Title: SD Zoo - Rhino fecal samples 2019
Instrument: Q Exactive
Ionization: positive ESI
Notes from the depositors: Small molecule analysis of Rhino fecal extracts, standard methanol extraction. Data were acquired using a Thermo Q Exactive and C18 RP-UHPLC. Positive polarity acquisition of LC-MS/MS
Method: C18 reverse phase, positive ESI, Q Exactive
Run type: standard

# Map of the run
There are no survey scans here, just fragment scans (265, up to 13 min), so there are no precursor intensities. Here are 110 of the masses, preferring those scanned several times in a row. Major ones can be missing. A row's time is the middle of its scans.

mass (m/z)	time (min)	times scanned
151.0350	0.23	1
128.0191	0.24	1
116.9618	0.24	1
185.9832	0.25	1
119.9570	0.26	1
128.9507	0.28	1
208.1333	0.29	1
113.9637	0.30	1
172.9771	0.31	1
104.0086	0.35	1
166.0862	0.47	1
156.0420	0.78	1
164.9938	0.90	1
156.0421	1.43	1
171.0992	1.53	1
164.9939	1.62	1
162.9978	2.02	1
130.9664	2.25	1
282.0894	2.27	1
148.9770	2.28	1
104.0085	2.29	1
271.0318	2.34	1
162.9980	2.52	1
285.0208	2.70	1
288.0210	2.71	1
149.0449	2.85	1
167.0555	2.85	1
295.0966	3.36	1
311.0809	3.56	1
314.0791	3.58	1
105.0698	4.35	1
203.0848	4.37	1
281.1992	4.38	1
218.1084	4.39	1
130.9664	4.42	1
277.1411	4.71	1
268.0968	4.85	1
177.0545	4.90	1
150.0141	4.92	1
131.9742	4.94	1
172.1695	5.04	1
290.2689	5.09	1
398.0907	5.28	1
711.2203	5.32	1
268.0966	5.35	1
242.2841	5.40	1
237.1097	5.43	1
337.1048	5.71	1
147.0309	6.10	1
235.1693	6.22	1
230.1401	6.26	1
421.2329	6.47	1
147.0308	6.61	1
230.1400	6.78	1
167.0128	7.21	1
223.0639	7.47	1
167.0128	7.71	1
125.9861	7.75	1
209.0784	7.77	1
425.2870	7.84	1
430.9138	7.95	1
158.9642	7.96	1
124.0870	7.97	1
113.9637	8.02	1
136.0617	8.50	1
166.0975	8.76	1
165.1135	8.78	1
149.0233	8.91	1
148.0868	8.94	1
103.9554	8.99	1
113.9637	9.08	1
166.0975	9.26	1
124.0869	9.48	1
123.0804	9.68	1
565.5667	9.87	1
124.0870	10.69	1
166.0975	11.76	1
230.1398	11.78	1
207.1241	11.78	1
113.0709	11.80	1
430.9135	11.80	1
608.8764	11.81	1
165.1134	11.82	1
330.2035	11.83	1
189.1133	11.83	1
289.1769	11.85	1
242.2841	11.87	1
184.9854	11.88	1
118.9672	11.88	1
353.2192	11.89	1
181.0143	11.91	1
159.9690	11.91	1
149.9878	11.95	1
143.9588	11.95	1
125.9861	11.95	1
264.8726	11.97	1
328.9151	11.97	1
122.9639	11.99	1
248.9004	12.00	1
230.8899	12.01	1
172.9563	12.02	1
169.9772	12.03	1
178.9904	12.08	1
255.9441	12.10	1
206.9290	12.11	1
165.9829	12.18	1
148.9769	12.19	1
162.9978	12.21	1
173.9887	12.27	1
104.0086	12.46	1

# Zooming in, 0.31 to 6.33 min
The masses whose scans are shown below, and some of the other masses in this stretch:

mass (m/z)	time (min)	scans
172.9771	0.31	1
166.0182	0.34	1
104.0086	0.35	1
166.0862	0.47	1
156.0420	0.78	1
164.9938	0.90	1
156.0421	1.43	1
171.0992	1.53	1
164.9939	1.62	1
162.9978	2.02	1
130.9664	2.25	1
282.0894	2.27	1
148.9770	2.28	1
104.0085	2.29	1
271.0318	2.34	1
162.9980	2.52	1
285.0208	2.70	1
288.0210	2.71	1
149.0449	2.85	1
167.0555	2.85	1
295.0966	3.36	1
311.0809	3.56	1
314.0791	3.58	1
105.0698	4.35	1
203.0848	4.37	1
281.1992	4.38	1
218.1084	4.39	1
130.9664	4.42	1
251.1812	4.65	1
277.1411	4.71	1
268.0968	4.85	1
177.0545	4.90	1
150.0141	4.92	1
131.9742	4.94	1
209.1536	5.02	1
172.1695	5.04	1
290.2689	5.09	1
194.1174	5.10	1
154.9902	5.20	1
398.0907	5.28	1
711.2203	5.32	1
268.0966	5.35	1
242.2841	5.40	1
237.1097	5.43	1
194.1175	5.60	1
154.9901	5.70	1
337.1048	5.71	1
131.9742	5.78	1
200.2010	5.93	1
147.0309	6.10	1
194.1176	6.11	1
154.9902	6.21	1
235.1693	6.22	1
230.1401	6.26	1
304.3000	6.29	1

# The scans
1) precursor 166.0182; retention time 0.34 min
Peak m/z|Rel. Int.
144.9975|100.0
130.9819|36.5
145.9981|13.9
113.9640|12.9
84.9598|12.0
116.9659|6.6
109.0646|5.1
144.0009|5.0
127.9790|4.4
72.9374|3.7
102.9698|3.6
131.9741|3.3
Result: Mass differences fit H2O + NH3 to 130.9819.

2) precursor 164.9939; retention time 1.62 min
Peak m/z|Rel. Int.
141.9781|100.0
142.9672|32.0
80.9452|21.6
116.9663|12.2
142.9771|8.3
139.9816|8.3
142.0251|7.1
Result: Likely inorganic or metal-containing ion. Confidence 0.80.

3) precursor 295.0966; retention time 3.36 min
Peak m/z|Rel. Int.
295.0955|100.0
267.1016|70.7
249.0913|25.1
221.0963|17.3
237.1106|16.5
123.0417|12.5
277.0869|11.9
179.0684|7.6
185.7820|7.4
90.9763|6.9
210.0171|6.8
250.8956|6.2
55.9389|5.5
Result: The ion is C18H15O4+. This ion alone may not settle the call. Confidence 0.96.
Peak assignments: 221.0963 = C16H13O+ (loss of C2H2O3) | 249.0913 = C17H13O2+ (loss of CH2O2) | 267.1016 = C17H15O3+ (loss of CO) | 277.0869 = C18H13O3+ (loss of H2O) | 295.0955 = precursor

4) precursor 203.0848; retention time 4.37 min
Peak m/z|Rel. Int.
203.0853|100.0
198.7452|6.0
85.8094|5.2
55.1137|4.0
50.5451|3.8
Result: Tentative composition C16H11+. May be an in-source fragment.

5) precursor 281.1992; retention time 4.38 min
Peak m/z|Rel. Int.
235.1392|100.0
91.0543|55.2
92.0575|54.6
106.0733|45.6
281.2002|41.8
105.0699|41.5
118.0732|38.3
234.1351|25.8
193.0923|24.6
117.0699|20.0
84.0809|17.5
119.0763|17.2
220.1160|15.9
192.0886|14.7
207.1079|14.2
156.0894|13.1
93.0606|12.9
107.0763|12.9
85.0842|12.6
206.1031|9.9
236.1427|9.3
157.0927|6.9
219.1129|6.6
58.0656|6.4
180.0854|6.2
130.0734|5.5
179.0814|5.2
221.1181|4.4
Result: Unknown.

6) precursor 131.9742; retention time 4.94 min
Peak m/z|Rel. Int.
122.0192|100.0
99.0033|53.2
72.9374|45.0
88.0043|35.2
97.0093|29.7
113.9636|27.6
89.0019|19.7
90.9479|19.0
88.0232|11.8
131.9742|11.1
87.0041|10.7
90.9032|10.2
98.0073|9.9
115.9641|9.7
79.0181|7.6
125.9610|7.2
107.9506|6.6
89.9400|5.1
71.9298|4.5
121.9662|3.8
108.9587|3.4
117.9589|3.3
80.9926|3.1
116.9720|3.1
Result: Likely inorganic or metal-containing ion. Confidence 0.80.

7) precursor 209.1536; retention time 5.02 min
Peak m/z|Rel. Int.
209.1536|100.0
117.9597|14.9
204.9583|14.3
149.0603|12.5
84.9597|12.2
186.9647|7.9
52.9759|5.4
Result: Tentative composition C13H21O2+.

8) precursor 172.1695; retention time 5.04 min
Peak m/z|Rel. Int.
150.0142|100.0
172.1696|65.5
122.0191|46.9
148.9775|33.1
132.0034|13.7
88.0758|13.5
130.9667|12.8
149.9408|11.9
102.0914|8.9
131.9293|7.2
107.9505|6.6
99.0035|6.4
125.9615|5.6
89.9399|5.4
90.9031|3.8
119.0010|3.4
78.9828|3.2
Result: C10H22NO+; most likely C10H21NO as [M+H]+. No structure assigned. Some main peaks are unassigned, so the spectrum may be mixed.

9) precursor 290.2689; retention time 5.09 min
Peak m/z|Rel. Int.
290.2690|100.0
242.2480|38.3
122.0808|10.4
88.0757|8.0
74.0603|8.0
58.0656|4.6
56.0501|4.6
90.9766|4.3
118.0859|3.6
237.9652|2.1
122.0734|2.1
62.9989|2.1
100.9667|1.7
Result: C16H36NO3+; most likely C16H35NO3 as [M+H]+. No structure assigned. Confidence 0.88.
Peak assignments: 56.0501 = C3H6N+ | 58.0656 = C3H8N+ | 74.0603 = C3H8NO+ | 88.0757 = C4H10NO+ | 118.0859 = C5H12NO2+ | 122.0808 = C4H12NO3+ | 242.2480 = C15H32NO+ (loss of CH4O2) | 290.2690 = precursor
Chance of each structure for C16H35NO3 [M+H]+: N,N-bis(2-hydroxyethyl)dodecan-1-amine oxide, CCCCCCCCCCCC[N+]([O-])(CCO)CCO: 0.49 | something else: 0.51

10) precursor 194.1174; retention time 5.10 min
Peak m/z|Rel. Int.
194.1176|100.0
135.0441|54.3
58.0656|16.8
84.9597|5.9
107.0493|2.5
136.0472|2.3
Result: Tentatively (4-carboxyphenyl)methyl-trimethylazanium, C[N+](C)(C)Cc1ccc(C(=O)O)cc1 (C11H16NO2, [M]+). Confidence 0.57.
Peak assignments: 58.0656 = C3H8N+ | 107.0493 = C7H7O+ (loss of C4H9NO) | 135.0441 = C8H7O2+ (loss of C3H9N) | 194.1176 = precursor
Chance of each structure for C11H16NO2 [M]+: (4-carboxyphenyl)methyl-trimethylazanium, C[N+](C)(C)Cc1ccc(C(=O)O)cc1: 0.57 | (3-carboxyphenyl)methyl-trimethylazanium, C[N+](C)(C)Cc1cccc(C(=O)O)c1: 0.06 | something else: 0.37

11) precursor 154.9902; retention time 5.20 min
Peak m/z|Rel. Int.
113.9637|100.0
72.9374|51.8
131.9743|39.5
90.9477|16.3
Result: Likely inorganic or metal-containing ion. Confidence 0.80.

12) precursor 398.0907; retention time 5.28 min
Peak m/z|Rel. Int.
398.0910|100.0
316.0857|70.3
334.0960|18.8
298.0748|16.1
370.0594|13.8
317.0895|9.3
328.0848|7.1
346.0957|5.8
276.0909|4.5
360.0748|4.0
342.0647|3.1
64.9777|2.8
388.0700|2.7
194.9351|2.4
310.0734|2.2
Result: Mass differences fit C2H4 to 370.0594. Tentative formulas, best first: C17H20NO8S+, score 0.87. Assuming C17H20NO8S+: fragment formulas: 370.0594 C15H16NO8S+, 360.0748 C14H18NO8S+, 342.0647 C14H16NO7S+, 328.0848 C14H18NO6S+, 316.0857 C13H18NO6S+, 298.0748 C13H16NO5S+.

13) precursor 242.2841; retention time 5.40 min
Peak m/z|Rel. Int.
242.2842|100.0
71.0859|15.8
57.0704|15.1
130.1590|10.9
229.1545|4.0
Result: The ion is C16H36N+. Confidence 1.00. Class: Organonitrogen compounds.
Peak assignments: 57.0704 = C4H9+ | 71.0859 = C5H11+ | 130.1590 = C8H20N+ | 242.2842 = precursor

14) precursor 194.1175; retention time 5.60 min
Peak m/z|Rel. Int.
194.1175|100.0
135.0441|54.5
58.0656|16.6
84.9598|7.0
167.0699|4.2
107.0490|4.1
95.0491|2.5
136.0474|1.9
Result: Tentatively (4-carboxyphenyl)methyl-trimethylazanium, C[N+](C)(C)Cc1ccc(C(=O)O)cc1 (C11H16NO2, [M]+). Confidence 0.56.
Peak assignments: 58.0656 = C3H8N+ | 95.0491 = C6H7O+ (loss of C5H9NO) | 107.0490 = C7H7O+ (loss of C4H9NO) | 135.0441 = C8H7O2+ (loss of C3H9N) | 194.1175 = precursor
Chance of each structure for C11H16NO2 [M]+: (4-carboxyphenyl)methyl-trimethylazanium, C[N+](C)(C)Cc1ccc(C(=O)O)cc1: 0.56 | (3-carboxyphenyl)methyl-trimethylazanium, C[N+](C)(C)Cc1cccc(C(=O)O)c1: 0.06 | something else: 0.38

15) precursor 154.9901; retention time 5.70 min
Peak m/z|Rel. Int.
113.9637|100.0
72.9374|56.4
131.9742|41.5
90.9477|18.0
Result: Likely inorganic or metal-containing ion. Confidence 0.80.

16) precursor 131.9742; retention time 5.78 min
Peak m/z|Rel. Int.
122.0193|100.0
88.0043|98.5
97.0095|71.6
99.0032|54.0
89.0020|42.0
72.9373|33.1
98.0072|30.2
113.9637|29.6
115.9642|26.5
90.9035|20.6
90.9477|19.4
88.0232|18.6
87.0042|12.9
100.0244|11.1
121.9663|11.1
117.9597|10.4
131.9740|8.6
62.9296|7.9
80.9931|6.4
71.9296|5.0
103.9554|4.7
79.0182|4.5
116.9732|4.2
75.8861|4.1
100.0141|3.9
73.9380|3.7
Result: Likely inorganic or metal-containing ion. A better scan would help confirm this. Confidence 0.78.

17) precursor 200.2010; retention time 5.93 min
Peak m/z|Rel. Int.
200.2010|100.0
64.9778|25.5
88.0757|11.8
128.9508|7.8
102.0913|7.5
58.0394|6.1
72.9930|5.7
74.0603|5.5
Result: C12H26NO+; most likely C12H25NO as [M+H]+. No structure assigned.

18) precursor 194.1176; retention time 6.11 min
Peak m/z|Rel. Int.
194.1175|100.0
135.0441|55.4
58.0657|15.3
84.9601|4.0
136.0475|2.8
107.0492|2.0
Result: Tentatively (4-carboxyphenyl)methyl-trimethylazanium, C[N+](C)(C)Cc1ccc(C(=O)O)cc1 (C11H16NO2, [M]+). Confidence 0.57.
Peak assignments: 58.0657 = C3H8N+ | 135.0441 = C8H7O2+ (loss of C3H9N) | 194.1175 = precursor
Chance of each structure for C11H16NO2 [M]+: (4-carboxyphenyl)methyl-trimethylazanium, C[N+](C)(C)Cc1ccc(C(=O)O)cc1: 0.57 | (3-carboxyphenyl)methyl-trimethylazanium, C[N+](C)(C)Cc1cccc(C(=O)O)c1: 0.06 | something else: 0.37

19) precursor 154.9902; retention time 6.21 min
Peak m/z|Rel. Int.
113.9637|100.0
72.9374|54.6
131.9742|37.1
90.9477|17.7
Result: Likely inorganic or metal-containing ion. Confidence 0.80.

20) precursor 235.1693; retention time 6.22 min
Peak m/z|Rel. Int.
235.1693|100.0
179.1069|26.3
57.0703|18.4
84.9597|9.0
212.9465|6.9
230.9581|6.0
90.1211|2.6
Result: C15H23O2+; most likely C15H22O2 as [M+H]+. No structure assigned. Confidence 0.95.
Peak assignments: 57.0703 = C4H9+ | 179.1069 = C11H15O2+ (loss of C4H8) | 235.1693 = precursor
Chance of each structure for C15H22O2 [M+H]+: 3,5-Ditert-butyl-4-hydroxybenzaldehyde, CC(C)(C)c1cc(C=O)cc(C(C)(C)C)c1O: 0.47 | 3,5-Di-tert-butylsalicylaldehyde, CC(C)(C)c1cc(C=O)c(O)c(C(C)(C)C)c1: 0.09 | something else: 0.44

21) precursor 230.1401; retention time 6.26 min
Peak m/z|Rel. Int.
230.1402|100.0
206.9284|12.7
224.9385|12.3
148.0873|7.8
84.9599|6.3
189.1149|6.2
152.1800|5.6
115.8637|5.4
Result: Tentative composition C12H16N5+. A better scan would help confirm this.

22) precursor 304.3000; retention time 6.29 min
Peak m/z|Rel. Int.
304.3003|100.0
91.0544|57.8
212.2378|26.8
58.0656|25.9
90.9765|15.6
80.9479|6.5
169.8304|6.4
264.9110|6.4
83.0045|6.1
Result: [M]+ of C21H38N: Benzododecinium, CCCCCCCCCCCC[N+](C)(C)Cc1ccccc1, or an isomer much like it. Confidence 0.94. Class: Benzene and substituted derivatives.
Peak assignments: 58.0656 = C3H8N+ | 91.0544 = C7H7+ | 212.2378 = C14H30N+ (loss of C7H8) | 304.3003 = precursor

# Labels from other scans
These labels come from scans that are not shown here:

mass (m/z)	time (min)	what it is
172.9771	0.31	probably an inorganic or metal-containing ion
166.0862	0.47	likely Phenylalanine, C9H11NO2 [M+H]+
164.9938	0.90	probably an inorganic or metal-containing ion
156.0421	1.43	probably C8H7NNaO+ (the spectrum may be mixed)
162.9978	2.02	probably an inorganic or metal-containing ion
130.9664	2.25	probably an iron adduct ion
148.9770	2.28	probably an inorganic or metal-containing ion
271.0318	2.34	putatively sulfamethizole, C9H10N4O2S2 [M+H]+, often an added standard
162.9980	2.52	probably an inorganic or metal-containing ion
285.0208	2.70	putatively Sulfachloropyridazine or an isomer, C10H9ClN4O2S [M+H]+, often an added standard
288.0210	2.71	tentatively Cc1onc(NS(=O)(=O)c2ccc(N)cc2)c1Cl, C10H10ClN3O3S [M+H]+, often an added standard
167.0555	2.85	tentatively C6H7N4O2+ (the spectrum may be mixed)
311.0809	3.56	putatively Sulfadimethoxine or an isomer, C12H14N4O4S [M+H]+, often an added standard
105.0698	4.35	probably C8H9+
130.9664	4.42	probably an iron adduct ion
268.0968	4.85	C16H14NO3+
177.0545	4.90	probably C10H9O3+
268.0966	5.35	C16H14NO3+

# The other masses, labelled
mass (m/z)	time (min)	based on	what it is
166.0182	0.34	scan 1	unknown
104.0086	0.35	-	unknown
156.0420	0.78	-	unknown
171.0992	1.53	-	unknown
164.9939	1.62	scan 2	probably an inorganic or metal-containing ion
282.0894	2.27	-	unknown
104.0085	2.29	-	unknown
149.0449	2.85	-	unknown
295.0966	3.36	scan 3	probably C18H15O4+
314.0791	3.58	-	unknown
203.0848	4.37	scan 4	tentatively C16H11+
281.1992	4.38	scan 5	unknown
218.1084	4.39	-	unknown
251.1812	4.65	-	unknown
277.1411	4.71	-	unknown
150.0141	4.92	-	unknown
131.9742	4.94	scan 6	probably an inorganic or metal-containing ion
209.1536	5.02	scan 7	tentatively C13H21O2+
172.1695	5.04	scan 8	probably C10H21NO [M+H]+ (the spectrum may be mixed)
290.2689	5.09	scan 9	probably C16H35NO3 [M+H]+
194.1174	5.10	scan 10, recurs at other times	tentatively (4-carboxyphenyl)methyl-trimethylazanium, C11H16NO2 [M]+, usually a lab contaminant (perhaps background, or a peak's tail)
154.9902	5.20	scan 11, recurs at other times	probably an inorganic or metal-containing ion (perhaps background, or a peak's tail)
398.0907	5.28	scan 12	unknown
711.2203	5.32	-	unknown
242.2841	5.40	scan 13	C16H36N+
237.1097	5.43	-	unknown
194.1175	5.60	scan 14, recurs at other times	tentatively (4-carboxyphenyl)methyl-trimethylazanium, C11H16NO2 [M]+, usually a lab contaminant (perhaps background, or a peak's tail)
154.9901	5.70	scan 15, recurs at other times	probably an inorganic or metal-containing ion (perhaps background, or a peak's tail)
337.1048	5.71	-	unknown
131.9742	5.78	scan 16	probably an inorganic or metal-containing ion
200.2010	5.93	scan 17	probably C12H25NO [M+H]+
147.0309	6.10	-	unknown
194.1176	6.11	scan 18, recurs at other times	tentatively (4-carboxyphenyl)methyl-trimethylazanium, C11H16NO2 [M]+, usually a lab contaminant (perhaps background, or a peak's tail)
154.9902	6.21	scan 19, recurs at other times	probably an inorganic or metal-containing ion (perhaps background, or a peak's tail)
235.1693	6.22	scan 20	probably C15H22O2 [M+H]+
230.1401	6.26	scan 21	tentatively C12H16N5+
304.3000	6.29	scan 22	Benzododecinium or an isomer, C21H38N [M]+, usually a lab contaminant